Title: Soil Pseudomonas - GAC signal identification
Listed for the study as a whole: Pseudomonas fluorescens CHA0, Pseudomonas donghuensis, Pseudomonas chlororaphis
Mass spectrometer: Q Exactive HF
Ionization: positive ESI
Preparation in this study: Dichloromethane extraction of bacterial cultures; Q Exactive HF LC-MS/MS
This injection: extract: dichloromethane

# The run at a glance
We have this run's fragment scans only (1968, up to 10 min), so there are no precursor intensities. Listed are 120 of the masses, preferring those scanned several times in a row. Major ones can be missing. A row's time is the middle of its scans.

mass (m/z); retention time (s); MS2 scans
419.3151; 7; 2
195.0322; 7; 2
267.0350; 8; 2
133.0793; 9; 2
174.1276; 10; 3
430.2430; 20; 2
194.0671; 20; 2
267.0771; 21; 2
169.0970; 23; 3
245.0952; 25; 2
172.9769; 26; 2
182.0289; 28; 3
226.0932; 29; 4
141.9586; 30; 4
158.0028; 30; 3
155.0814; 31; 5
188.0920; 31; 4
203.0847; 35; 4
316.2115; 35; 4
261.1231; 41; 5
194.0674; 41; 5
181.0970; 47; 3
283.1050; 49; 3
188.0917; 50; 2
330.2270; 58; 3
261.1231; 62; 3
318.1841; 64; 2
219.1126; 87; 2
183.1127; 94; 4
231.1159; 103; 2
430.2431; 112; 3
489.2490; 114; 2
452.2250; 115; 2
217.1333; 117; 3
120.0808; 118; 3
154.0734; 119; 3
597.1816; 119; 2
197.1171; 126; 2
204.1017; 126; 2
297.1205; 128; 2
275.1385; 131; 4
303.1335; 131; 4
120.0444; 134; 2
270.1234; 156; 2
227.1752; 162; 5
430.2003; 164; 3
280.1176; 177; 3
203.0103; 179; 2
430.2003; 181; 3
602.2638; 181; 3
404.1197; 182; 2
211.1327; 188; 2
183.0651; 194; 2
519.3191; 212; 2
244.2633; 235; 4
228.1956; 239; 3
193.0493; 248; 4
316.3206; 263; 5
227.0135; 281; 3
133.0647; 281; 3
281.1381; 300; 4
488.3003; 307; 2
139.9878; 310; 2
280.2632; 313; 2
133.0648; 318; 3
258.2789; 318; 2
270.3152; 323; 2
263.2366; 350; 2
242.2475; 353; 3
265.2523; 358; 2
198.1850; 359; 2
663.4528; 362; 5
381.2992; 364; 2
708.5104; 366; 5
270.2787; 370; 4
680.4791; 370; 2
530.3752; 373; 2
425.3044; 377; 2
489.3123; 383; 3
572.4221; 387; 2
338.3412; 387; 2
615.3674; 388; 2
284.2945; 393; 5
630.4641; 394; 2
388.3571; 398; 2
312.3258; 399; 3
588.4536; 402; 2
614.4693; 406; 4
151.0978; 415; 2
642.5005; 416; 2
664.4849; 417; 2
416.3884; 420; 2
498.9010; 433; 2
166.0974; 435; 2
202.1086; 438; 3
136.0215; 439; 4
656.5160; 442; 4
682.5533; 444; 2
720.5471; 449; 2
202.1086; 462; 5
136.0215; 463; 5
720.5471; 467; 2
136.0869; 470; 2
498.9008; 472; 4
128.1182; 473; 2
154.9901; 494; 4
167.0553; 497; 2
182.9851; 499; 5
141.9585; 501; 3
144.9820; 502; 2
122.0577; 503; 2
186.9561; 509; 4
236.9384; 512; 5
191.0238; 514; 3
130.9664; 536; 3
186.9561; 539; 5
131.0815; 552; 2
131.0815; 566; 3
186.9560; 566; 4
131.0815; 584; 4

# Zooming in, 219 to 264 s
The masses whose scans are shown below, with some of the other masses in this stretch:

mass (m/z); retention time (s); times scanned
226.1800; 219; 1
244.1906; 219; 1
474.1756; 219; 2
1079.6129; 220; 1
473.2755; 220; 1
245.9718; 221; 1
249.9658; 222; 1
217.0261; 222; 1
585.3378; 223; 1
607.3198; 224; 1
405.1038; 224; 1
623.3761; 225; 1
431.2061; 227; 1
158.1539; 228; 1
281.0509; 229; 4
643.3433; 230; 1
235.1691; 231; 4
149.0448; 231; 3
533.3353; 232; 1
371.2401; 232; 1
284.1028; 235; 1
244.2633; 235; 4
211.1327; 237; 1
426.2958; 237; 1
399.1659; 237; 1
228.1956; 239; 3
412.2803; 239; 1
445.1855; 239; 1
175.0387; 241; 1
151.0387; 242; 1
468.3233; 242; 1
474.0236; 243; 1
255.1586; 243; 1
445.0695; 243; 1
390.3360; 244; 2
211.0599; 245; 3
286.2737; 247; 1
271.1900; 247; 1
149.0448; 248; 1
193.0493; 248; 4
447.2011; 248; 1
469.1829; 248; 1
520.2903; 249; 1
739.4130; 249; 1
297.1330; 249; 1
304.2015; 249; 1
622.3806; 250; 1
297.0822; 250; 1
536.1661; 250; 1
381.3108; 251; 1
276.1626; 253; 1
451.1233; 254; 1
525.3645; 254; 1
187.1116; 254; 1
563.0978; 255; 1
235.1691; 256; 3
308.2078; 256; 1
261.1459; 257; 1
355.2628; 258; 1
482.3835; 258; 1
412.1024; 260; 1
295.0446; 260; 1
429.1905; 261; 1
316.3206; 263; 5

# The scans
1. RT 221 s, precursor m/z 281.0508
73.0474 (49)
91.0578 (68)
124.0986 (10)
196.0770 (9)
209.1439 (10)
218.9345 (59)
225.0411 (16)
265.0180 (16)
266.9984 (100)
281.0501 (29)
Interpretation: Reads as siloxane background ion. (p = 0.95)

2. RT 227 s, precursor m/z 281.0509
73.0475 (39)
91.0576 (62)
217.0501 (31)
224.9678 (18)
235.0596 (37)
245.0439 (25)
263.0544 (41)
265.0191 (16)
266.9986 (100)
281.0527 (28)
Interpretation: Reads as siloxane background ion. This scan alone may not settle the call. (p = 0.93)

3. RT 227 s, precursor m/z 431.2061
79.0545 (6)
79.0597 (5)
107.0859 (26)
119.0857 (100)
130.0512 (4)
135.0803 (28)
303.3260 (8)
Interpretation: Ion formula C24H31O7+; adduct and structure open. (p = 0.98)

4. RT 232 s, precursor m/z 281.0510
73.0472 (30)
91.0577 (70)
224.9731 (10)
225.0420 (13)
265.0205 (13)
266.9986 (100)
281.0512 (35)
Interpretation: Reads as siloxane background ion. (p = 0.95)

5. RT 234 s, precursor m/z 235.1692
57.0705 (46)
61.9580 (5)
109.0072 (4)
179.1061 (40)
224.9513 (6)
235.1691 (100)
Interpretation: [M+H]+ of C15H22O2; a weak lead is 3,5-Ditert-butyl-4-hydroxybenzaldehyde, CC(C)(C)c1cc(C=O)cc(C(C)(C)C)c1O or something close to it. (p = 0.52).
Candidates for C15H22O2 [M+H]+, with the chance of each: 3,5-Ditert-butyl-4-hydroxybenzaldehyde, CC(C)(C)c1cc(C=O)cc(C(C)(C)C)c1O 0.41; 3,5-Di-tert-butylsalicylaldehyde, CC(C)(C)c1cc(C=O)c(O)c(C(C)(C)C)c1 0.09; 2-methylpropyl 4-tert-butylbenzoate, CC(C)COC(=O)c1ccc(C(C)(C)C)cc1 0.04; not listed 0.46

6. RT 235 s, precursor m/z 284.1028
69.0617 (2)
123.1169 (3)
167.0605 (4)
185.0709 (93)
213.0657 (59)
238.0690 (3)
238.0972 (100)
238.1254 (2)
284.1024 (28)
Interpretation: C15H14N3O3+; most likely C15H13N3O3 as [M+H]+. No structure assigned. (p = 1.00).
Candidates for C15H13N3O3 [M+H]+, with the chance of each: 2-(9H-pyrido[3,4-b]indole-3-carbonylamino)propanoic acid, CC(NC(=O)c1cc2c(cn1)[nH]c1ccccc12)C(=O)O 0.29; CC(NC(=O)c1nccc2c1[nH]c1ccccc12)C(=O)O (in silico) 0.15; not listed 0.56

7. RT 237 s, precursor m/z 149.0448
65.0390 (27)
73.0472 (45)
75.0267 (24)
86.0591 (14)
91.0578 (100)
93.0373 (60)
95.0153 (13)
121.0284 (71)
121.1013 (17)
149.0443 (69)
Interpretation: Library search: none. No confident formula.

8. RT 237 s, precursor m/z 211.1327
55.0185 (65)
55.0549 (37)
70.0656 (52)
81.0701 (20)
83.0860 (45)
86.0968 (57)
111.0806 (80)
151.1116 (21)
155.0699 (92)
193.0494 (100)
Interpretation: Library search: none. No confident formula. Mass differences fit C4H8 to 155.0699, C2H4O2 to 151.1116. Low-mass fragments fit 151.1116 C10H15O+, 111.0806 C7H11O+, 86.0968 C5H12N+, 83.0860 C6H11+, 81.0701 C6H9+. Commonly read as 86.0968 (leucine or isoleucine immonium), though other structures fit.

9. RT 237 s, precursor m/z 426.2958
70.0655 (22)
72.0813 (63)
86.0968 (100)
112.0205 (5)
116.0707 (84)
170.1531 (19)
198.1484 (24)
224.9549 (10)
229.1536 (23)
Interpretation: C22H40N3O5+; most likely C22H39N3O5 as [M+H]+. No structure assigned. (p = 0.94)

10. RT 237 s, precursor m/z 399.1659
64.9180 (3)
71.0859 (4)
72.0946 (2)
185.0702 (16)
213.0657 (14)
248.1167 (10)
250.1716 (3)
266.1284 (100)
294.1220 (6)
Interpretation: C20H23N4O5+; most likely C20H22N4O5 as [M+H]+. No structure assigned. (p = 1.00).
Candidates for C20H22N4O5 [M+H]+, with the chance of each: CC(C)C(NC(=O)c1cc2c(cn1)[nH]c1ccccc12)C(=O)NC(CO)C(=O)O (in silico) 0.21; not listed 0.79

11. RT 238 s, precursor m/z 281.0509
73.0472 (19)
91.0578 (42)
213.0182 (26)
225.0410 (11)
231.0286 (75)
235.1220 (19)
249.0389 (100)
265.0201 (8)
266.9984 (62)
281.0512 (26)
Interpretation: Reads as siloxane background ion. This scan alone may not settle the call. (p = 0.93)

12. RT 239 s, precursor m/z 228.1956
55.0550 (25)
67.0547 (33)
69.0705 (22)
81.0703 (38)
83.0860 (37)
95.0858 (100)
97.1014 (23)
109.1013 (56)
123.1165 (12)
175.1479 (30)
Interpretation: Ion formula C13H26NO2+; adduct and structure open. (p = 1.00)

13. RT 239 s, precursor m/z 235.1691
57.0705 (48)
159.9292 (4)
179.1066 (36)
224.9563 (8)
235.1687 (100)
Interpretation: [M+H]+ of C15H22O2; a weak lead is 3,5-Ditert-butyl-4-hydroxybenzaldehyde, CC(C)(C)c1cc(C=O)cc(C(C)(C)C)c1O or something close to it. (p = 0.52).
Candidates for C15H22O2 [M+H]+, with the chance of each: 3,5-Ditert-butyl-4-hydroxybenzaldehyde, CC(C)(C)c1cc(C=O)cc(C(C)(C)C)c1O 0.48; 3,5-Di-tert-butylsalicylaldehyde, CC(C)(C)c1cc(C=O)c(O)c(C(C)(C)C)c1 0.11; 2-methylpropyl 4-tert-butylbenzoate, CC(C)COC(=O)c1ccc(C(C)(C)C)cc1 0.04; not listed 0.37

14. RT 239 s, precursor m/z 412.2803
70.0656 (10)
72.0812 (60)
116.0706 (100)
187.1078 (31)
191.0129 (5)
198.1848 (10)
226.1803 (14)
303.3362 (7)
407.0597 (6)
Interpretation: C21H38N3O5+; most likely C21H37N3O5 as [M+H]+. No structure assigned. (p = 0.71).
Candidates for C21H37N3O5 [M+H]+, with the chance of each: CCCCCCCCCCC(=O)NCC(=O)NC(C)C(=O)N1CCCC1C(=O)O (in silico) 0.14; not listed 0.86

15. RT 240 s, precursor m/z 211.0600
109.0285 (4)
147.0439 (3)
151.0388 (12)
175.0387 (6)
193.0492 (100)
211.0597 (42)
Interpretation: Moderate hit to 2,4-diacetylphloroglucinol, Oc1cc(O)c(C(C)=O)c(O)c1C(C)=O; C10H10O5 as [M+H]+. The formula is firmer than the structure.

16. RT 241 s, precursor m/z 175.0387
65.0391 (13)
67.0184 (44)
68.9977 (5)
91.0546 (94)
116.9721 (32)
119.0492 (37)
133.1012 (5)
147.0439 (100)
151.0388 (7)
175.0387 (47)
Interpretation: Ion formula C10H7O3+; adduct and structure open. (p = 1.00)

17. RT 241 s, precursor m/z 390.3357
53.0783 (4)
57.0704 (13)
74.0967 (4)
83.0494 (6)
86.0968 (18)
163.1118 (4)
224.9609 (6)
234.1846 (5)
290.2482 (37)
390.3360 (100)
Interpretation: Ion formula C25H44NO2+; adduct and structure open. (p = 0.99)

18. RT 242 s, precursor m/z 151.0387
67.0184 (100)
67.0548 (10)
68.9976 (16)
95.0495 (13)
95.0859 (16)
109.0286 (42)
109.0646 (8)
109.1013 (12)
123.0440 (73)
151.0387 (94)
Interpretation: Ion formula C8H7O3+; adduct and structure open. (p = 0.95)

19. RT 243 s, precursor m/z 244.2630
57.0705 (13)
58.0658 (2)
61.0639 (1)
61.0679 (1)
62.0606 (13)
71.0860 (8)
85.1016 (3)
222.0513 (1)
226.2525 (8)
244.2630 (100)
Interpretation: C15H34NO+; most likely C15H33NO as [M+H]+. No structure assigned. (p = 0.96).
Candidates for C15H33NO [M+H]+, with the chance of each: 2-(tridecan-2-ylamino)ethanol, CCCCCCCCCCCC(C)NCCO 0.15; not listed 0.85

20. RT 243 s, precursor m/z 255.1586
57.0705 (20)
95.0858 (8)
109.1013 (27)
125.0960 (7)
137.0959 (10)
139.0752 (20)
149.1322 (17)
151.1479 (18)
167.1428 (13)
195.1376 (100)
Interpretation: Ion formula C14H23O4+; adduct and structure open. (p = 0.99)

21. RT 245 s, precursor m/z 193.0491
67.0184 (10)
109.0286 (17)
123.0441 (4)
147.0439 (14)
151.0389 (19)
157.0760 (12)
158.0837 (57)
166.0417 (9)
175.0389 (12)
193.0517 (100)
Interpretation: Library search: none. No confident formula. Mass differences fit H2O to 175.0389, C2H2O to 151.0389, CH2O2 to 147.0439. Low-mass fragments fit 123.0441 C7H7O2+, 109.0286 C6H5O2+.

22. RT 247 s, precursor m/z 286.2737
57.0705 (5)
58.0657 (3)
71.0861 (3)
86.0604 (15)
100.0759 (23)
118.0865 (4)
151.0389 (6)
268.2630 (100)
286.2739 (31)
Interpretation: C17H36NO2+; most likely C17H35NO2 as [M+H]+. No structure assigned. (p = 0.90)

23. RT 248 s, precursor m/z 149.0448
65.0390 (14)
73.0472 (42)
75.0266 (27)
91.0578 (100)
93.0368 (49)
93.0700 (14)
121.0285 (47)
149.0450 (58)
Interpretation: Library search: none. No confident formula.

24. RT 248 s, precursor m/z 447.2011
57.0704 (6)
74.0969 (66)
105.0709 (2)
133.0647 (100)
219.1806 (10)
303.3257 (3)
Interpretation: Ion formula probably C24H31O8+. (p = 0.52)

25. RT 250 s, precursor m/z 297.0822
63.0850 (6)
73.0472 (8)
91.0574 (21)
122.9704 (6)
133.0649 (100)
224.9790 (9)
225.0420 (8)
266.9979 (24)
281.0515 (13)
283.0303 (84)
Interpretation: Reads as metal adduct ion. (p = 0.52)

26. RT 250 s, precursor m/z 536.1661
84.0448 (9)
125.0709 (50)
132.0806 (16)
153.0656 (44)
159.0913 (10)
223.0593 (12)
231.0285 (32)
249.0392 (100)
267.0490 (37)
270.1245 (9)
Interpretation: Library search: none. No confident formula. Low-mass fragments fit 159.0913 C10H11N2+, 153.0656 C7H9N2O2+, 132.0806 C9H10N+, 125.0709 C6H9N2O+, 84.0448 C4H6NO+.

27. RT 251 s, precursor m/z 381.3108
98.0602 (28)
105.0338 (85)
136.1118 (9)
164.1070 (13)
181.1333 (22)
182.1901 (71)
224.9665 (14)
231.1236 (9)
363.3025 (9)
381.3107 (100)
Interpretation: Ion formula probably C22H41N2O3+. (p = 0.83)

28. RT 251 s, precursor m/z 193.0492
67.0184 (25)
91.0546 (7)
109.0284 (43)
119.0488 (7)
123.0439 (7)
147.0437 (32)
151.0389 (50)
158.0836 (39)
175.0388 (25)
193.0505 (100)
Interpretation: C10H9O4+; most likely C10H8O4 as [M+H]+. No structure assigned. (p = 0.73).
Candidates for C10H8O4 [M+H]+, with the chance of each: 2,7-dimethylpyrano[3,2-c]pyran-4,5-dione, Cc1cc2oc(C)cc(=O)c2c(=O)o1 0.08; 2,3-diacetylcyclohexa-2,5-diene-1,4-dione, CC(=O)C1=C(C(C)=O)C(=O)C=CC1=O 0.04; Noreugenin, Cc1cc(=O)c2c(O)cc(O)cc2o1 0.03; not listed 0.85

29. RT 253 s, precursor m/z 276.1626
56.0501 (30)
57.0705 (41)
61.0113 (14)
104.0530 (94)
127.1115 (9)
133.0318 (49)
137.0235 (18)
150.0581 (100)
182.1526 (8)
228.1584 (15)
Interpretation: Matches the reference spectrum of Met-C8:0. Formula C13H25NO3S, ion [M+H]+, structure S(C)CCC(NC(=O)CCCCCCC)C(=O)O.

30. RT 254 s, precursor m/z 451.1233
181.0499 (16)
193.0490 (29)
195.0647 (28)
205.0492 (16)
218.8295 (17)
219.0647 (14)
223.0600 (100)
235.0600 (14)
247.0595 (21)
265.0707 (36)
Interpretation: C21H23O11+; most likely C21H22O11 as [M+H]+. No structure assigned. (p = 0.94)

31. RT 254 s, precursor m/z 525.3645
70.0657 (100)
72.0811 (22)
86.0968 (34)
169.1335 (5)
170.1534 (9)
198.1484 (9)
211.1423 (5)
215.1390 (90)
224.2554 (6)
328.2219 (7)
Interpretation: C27H49N4O6+; most likely C27H48N4O6 as [M+H]+. No structure assigned. (p = 0.95)

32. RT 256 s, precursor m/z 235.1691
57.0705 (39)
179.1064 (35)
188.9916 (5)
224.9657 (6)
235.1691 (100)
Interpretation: [M+H]+ of C15H22O2; a weak lead is 3,5-Ditert-butyl-4-hydroxybenzaldehyde, CC(C)(C)c1cc(C=O)cc(C(C)(C)C)c1O or something close to it. (p = 0.52).
Candidates for C15H22O2 [M+H]+, with the chance of each: 3,5-Ditert-butyl-4-hydroxybenzaldehyde, CC(C)(C)c1cc(C=O)cc(C(C)(C)C)c1O 0.48; 3,5-Di-tert-butylsalicylaldehyde, CC(C)(C)c1cc(C=O)c(O)c(C(C)(C)C)c1 0.10; 2-methylpropyl 4-tert-butylbenzoate, CC(C)COC(=O)c1ccc(C(C)(C)C)cc1 0.04; not listed 0.38

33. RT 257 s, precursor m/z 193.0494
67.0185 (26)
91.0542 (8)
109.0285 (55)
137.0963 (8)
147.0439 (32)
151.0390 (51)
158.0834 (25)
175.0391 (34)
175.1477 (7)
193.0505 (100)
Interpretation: C10H9O4+; most likely C10H8O4 as [M+H]+. No structure assigned. (p = 0.72).
Candidates for C10H8O4 [M+H]+, with the chance of each: 2,7-dimethylpyrano[3,2-c]pyran-4,5-dione, Cc1cc2oc(C)cc(=O)c2c(=O)o1 0.08; 2,3-diacetylcyclohexa-2,5-diene-1,4-dione, CC(=O)C1=C(C(C)=O)C(=O)C=CC1=O 0.04; Noreugenin, Cc1cc(=O)c2c(O)cc(O)cc2o1 0.03; not listed 0.85

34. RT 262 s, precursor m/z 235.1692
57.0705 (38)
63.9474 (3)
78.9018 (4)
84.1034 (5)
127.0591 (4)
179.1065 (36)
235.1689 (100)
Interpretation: Tentatively 3,5-Ditert-butyl-4-hydroxybenzaldehyde, CC(C)(C)c1cc(C=O)cc(C(C)(C)C)c1O (C15H22O2, [M+H]+). (p = 0.53).
Candidates for C15H22O2 [M+H]+, with the chance of each: 3,5-Ditert-butyl-4-hydroxybenzaldehyde, CC(C)(C)c1cc(C=O)cc(C(C)(C)C)c1O 0.53; 3,5-Di-tert-butylsalicylaldehyde, CC(C)(C)c1cc(C=O)c(O)c(C(C)(C)C)c1 0.07; not listed 0.40

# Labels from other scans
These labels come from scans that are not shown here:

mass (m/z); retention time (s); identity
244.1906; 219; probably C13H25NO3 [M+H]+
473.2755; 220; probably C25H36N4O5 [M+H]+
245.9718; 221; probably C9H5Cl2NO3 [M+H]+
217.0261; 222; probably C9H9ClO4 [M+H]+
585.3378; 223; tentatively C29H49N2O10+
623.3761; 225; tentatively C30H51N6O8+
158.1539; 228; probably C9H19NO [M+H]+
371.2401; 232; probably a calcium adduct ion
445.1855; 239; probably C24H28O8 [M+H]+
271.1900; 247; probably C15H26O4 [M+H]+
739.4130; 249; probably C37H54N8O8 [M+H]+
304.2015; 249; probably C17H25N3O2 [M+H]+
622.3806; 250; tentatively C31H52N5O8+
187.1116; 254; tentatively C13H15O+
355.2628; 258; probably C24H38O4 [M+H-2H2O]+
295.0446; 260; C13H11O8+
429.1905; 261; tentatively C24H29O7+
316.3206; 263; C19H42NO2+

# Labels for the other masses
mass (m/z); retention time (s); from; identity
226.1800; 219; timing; probably [M+H-H2O]+ of the molecule that gives 244.1906 (C13H25NO3)
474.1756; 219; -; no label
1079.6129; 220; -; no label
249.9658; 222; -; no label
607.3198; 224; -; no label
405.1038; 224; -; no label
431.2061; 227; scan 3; C24H31O7+
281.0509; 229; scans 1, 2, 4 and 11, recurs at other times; probably a siloxane background ion (perhaps background, or a peak's tail)
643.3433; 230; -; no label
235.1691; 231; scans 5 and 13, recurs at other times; tentatively 3,5-Ditert-butyl-4-hydroxybenzaldehyde or an isomer, C15H22O2 [M+H]+, usually a lab contaminant (perhaps background, or a peak's tail)
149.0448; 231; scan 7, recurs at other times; no label (perhaps background, or a peak's tail)
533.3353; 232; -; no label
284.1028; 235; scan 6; probably C15H13N3O3 [M+H]+
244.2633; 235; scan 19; probably C15H33NO [M+H]+
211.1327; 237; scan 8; no label
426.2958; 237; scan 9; probably C22H39N3O5 [M+H]+
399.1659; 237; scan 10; probably C20H22N4O5 [M+H]+
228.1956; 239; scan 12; C13H26NO2+
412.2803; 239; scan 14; probably C21H37N3O5 [M+H]+
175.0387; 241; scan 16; C10H7O3+
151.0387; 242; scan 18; C8H7O3+
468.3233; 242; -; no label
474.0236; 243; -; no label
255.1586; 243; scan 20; C14H23O4+
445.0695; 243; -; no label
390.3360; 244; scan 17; C25H44NO2+
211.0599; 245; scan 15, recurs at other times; tentatively 2,4-diacetylphloroglucinol or an isomer, C10H10O5 [M+H]+ (perhaps background, or a peak's tail)
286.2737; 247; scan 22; probably C17H35NO2 [M+H]+
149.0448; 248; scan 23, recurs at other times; no label (perhaps background, or a peak's tail)
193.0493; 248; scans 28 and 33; probably C10H8O4 [M+H]+
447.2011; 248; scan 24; tentatively C24H31O8+
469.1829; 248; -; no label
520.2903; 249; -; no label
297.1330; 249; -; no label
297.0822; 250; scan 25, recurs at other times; probably a metal adduct ion (perhaps background, or a peak's tail)
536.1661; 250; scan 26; no label
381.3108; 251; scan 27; tentatively C22H41N2O3+
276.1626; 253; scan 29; putatively Met-C8:0, C13H25NO3S [M+H]+
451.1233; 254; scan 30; probably C21H22O11 [M+H]+
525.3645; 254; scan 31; probably C27H48N4O6 [M+H]+
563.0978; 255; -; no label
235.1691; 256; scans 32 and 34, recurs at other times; tentatively 3,5-Ditert-butyl-4-hydroxybenzaldehyde or an isomer, C15H22O2 [M+H]+, usually a lab contaminant (perhaps background, or a peak's tail)
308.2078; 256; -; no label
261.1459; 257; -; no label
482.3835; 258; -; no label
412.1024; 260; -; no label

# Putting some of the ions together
- At 219 s, 2 masses probably come from one molecule, C13H25NO3: 244.1906 [M+H]+ and 226.1800 [M+H-H2O]+.